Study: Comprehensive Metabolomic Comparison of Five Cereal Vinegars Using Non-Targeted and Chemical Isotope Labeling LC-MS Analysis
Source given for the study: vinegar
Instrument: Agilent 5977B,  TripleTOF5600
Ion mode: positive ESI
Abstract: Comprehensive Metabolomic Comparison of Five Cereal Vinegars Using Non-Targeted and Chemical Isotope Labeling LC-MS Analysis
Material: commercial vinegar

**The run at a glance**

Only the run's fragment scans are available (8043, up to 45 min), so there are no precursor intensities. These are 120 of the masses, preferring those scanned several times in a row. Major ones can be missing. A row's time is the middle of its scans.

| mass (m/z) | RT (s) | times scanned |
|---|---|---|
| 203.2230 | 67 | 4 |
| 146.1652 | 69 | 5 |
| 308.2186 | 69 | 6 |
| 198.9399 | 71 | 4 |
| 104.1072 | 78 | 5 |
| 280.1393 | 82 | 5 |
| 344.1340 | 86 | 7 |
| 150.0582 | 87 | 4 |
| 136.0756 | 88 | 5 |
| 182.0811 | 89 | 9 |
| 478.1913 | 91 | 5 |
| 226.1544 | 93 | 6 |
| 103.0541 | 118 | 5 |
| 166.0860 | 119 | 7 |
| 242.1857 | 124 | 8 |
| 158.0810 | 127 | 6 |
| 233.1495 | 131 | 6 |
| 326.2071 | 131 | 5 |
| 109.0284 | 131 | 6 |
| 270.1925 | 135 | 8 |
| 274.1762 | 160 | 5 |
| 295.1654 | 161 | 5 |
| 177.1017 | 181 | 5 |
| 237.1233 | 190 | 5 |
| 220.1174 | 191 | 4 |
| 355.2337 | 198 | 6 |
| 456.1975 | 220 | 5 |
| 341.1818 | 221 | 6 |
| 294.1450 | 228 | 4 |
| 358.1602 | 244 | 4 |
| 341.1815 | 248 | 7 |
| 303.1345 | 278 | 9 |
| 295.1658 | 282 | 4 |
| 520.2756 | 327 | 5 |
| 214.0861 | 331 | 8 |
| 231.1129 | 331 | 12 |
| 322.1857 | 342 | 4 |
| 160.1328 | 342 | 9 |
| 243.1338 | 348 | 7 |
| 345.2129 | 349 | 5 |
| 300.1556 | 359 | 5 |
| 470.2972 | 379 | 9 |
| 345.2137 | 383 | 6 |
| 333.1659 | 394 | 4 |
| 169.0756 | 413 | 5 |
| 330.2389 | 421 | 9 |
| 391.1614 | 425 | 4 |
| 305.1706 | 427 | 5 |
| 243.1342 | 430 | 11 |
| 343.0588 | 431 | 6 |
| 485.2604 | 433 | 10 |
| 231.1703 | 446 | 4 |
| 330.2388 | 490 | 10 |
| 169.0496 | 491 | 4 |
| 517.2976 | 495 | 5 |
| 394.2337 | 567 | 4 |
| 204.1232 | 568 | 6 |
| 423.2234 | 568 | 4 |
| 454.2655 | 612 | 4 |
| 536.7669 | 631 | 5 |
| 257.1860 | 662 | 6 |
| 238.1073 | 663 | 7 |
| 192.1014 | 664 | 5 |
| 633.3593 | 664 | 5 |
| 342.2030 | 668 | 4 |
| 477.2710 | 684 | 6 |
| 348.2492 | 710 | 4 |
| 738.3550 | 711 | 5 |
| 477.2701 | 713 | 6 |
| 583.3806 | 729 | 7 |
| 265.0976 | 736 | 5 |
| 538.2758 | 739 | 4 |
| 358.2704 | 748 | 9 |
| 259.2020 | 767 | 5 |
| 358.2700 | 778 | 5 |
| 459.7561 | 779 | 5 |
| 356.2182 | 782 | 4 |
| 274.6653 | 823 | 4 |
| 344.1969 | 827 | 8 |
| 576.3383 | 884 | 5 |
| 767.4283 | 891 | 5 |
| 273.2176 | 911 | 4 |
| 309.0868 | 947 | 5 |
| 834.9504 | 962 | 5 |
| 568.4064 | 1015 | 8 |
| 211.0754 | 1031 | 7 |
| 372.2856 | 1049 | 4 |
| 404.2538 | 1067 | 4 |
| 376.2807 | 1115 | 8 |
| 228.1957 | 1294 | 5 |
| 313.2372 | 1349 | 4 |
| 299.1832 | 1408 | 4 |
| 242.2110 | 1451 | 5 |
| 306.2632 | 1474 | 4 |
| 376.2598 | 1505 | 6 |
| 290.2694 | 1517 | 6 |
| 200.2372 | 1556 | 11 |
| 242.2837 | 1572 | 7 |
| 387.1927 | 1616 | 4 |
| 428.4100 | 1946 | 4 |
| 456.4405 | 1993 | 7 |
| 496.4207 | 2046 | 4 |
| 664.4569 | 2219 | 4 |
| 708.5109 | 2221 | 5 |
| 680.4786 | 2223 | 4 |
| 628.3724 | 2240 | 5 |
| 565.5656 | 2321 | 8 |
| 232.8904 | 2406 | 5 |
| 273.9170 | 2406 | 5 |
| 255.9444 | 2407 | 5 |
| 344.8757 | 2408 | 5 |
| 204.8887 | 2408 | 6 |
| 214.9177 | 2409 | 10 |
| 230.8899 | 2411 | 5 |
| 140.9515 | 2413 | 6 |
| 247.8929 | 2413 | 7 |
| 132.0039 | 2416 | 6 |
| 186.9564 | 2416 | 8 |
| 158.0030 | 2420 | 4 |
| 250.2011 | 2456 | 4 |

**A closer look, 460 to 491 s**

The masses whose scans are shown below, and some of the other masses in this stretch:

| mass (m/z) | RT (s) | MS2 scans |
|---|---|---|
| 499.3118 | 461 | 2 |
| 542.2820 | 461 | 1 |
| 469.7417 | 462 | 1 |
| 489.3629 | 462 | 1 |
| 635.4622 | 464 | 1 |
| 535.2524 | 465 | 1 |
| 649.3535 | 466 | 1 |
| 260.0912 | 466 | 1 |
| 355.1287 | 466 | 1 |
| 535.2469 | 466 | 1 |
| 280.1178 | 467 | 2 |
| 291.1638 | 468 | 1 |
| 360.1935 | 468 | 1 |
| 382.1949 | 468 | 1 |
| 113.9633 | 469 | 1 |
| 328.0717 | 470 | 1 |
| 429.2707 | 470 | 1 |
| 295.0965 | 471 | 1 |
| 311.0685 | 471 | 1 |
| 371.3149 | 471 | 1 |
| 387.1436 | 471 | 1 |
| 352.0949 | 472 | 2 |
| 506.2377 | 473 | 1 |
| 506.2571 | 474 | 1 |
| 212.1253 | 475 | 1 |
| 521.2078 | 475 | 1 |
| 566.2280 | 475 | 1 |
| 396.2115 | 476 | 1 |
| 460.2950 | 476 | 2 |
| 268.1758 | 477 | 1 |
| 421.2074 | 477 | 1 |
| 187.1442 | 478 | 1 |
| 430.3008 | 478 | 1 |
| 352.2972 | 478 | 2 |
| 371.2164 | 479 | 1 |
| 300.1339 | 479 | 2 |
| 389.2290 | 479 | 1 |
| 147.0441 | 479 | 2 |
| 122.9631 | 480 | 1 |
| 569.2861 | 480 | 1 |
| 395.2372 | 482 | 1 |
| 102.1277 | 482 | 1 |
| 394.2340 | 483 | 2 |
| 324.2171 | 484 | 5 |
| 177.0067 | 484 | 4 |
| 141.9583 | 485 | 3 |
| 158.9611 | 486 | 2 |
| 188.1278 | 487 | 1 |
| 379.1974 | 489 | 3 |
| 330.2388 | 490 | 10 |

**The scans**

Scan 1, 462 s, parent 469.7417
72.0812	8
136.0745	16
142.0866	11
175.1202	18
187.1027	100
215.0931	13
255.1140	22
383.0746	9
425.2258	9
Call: By mass alone: 142.0866 C7H12NO2+, 72.0812 C4H10N+. Formula: undetermined. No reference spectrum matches.

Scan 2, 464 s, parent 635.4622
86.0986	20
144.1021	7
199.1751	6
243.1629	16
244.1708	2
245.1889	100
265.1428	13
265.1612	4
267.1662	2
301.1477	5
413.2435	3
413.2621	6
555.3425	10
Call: Best ion formula, uncertain: C36H63N2O7+.

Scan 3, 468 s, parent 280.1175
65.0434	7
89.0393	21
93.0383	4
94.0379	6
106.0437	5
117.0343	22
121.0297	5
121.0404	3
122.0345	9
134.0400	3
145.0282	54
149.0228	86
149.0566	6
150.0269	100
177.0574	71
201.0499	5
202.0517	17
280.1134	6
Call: By mass alone: 122.0345 C5H4N3O+, 89.0393 C7H5+. Formula: undetermined. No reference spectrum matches.

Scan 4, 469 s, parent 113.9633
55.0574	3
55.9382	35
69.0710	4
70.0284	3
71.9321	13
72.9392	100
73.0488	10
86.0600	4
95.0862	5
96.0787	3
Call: Likely inorganic or metal-containing ion. Estimated probability 0.80.

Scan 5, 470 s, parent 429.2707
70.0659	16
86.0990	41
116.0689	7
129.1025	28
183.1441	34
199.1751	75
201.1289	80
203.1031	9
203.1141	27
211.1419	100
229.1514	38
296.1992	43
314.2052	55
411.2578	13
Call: Best ion formula, uncertain: C20H37N4O6+.

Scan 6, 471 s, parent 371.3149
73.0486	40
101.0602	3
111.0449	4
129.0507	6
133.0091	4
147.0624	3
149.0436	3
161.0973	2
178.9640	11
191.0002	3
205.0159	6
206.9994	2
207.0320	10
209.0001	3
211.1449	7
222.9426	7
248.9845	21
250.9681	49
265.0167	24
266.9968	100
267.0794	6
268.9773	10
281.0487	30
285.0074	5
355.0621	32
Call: Likely siloxane background ion. Estimated probability 0.95.

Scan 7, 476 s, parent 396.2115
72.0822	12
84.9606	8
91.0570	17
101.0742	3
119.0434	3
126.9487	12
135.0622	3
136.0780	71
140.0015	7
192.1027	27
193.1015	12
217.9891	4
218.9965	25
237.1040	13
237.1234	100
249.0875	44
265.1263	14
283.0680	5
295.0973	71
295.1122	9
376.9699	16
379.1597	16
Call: Best ion formula, uncertain: C19H30N3O6+. Much of the strong signal is not assigned to this ion.

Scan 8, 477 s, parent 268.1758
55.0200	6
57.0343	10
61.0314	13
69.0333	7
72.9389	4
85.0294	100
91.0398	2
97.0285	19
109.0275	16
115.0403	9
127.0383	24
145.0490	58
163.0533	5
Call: Likely formula C11H22O6 ([M+NH4]+, ion C11H26NO6+). Estimated probability 0.98. Likely class: Fatty Acyls.
Candidates for C11H22O6 [M+NH4]+, with the chance of each:
  pentyl glucoside, CCCCCOC1OC(CO)C(O)C(O)C1O (29%)
  2-(hydroxymethyl)-6-(3-methylbutoxy)oxane-3,4,5-triol, CC(C)CCOC1OC(CO)C(O)C(O)C1O (14%)
  2-Methylbutyl beta-glucopyranoside, CCC(C)COC1OC(CO)C(O)C(O)C1O (7%)
  2-pentanol-2-O-beta-d-glucopyranoside, CCCC(C)OC1OC(CO)C(O)C(O)C1O (4%)
  none of these (46%)
Fragment ions:
  57.0343 C3H5O+
  69.0333 C4H5O+
  85.0294 C4H5O2+
  97.0285 C5H5O2+
  127.0383 C6H7O3+
  145.0490 C6H9O4+

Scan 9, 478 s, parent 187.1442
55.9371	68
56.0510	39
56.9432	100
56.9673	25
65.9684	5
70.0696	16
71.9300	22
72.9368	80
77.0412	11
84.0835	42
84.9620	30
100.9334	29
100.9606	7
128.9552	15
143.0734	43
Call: Best ion formula, uncertain: C9H19N2O2+. The call may need more than this one scan. Much of the strong signal is not assigned to this ion.

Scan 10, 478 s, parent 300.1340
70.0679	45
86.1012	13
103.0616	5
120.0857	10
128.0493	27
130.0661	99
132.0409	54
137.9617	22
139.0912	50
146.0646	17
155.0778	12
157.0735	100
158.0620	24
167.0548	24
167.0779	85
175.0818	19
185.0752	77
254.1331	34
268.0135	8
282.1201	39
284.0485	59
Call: By mass alone: 130.0661 C9H8N+, 128.0493 C9H6N+. Possible markers: 130.0661 (indole methylene). Formula: undetermined. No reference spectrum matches.

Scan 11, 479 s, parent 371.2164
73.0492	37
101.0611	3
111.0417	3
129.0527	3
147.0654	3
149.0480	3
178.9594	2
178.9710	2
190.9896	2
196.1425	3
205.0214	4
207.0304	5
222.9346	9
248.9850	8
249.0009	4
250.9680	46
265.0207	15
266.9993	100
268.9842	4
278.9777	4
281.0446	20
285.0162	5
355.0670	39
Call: Likely siloxane background ion. Estimated probability 0.95.

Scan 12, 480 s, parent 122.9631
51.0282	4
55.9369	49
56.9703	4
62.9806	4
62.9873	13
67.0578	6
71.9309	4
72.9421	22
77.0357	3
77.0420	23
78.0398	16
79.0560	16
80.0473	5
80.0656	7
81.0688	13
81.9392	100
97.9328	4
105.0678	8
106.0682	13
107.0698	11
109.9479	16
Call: Likely inorganic or metal-containing ion. Estimated probability 0.80.

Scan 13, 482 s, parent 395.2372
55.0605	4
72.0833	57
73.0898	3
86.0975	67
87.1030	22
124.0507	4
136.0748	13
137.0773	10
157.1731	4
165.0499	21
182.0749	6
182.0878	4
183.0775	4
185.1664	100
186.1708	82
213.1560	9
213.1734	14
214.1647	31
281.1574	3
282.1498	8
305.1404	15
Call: Best ion formula, uncertain: C20H32N3O5+. The selected precursor is its M+1 isotope peak.

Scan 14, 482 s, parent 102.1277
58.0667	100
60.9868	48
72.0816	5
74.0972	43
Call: Best ion formula, uncertain: C6H16N+. The call may need more than this one scan. Much of the strong signal is not assigned to this ion.

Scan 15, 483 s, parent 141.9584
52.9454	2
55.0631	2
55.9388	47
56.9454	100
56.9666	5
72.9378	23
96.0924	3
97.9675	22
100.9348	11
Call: Likely inorganic or metal-containing ion. Estimated probability 0.80.

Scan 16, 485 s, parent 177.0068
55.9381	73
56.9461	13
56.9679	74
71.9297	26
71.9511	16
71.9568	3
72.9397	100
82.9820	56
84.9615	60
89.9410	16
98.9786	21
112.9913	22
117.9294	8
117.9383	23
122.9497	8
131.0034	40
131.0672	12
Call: Likely inorganic or metal-containing ion. Estimated probability 0.80.

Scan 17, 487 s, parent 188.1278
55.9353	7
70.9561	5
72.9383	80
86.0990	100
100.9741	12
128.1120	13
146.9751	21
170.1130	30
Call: Best ion formula, uncertain: C9H18NO3+. Much of the strong signal is not assigned to this ion.

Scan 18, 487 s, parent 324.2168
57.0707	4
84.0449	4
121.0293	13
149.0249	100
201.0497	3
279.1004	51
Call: Likely formula C18H26O4 ([M+NH4]+, ion C18H30NO4+).

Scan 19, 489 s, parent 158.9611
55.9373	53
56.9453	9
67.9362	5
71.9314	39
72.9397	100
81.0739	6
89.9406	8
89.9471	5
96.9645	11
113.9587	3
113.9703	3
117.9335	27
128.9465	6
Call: Likely inorganic or metal-containing ion. Estimated probability 0.80.

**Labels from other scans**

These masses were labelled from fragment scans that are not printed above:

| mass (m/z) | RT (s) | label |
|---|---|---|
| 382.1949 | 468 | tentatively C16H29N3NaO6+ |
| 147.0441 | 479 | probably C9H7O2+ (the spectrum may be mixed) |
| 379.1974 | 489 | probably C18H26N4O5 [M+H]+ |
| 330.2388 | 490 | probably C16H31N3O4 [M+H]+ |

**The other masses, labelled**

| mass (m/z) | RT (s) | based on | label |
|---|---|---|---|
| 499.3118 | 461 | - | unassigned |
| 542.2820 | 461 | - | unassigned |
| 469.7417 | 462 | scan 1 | unassigned |
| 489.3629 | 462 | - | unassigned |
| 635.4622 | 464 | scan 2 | tentatively C36H63N2O7+ |
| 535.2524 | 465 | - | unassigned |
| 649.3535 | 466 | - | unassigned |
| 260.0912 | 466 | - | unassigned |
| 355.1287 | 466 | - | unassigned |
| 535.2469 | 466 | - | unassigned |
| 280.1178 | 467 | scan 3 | unassigned |
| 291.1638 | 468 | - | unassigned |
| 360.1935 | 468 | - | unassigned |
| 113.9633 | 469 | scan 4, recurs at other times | probably an inorganic or metal-containing ion (perhaps background, or a peak's tail) |
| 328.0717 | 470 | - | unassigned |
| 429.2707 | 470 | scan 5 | tentatively C20H37N4O6+ |
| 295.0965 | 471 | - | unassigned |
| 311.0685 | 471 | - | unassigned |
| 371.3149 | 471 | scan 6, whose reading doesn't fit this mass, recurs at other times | unassigned (perhaps background, or a peak's tail) |
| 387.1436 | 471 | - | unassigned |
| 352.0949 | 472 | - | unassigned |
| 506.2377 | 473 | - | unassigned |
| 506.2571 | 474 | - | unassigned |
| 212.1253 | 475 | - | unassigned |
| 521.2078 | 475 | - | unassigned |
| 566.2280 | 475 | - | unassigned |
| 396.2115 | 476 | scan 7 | tentatively C19H30N3O6+ (the spectrum may be mixed) |
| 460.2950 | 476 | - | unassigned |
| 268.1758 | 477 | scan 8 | probably C11H22O6 [M+NH4]+ |
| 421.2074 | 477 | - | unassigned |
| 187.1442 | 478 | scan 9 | tentatively C9H19N2O2+ (the spectrum may be mixed) |
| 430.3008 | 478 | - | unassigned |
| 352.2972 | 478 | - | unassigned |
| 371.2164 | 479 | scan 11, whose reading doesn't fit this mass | unassigned |
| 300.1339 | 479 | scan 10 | unassigned |
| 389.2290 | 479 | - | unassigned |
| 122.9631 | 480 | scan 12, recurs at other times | probably an inorganic or metal-containing ion (perhaps background, or a peak's tail) |
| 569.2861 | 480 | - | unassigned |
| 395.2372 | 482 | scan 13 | perhaps an isotope peak of C20H32N3O5+ |
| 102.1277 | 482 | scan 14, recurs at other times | tentatively C6H16N+ (the spectrum may be mixed) (perhaps background, or a peak's tail) |
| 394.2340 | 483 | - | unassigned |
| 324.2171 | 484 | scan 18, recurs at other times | probably C18H26O4 [M+NH4]+ (perhaps background, or a peak's tail) |
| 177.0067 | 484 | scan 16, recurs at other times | probably an inorganic or metal-containing ion (perhaps background, or a peak's tail) |
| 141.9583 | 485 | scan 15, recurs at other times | probably an inorganic or metal-containing ion (perhaps background, or a peak's tail) |
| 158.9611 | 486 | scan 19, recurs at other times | probably an inorganic or metal-containing ion (perhaps background, or a peak's tail) |
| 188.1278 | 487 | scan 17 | tentatively C9H18NO3+ (the spectrum may be mixed) |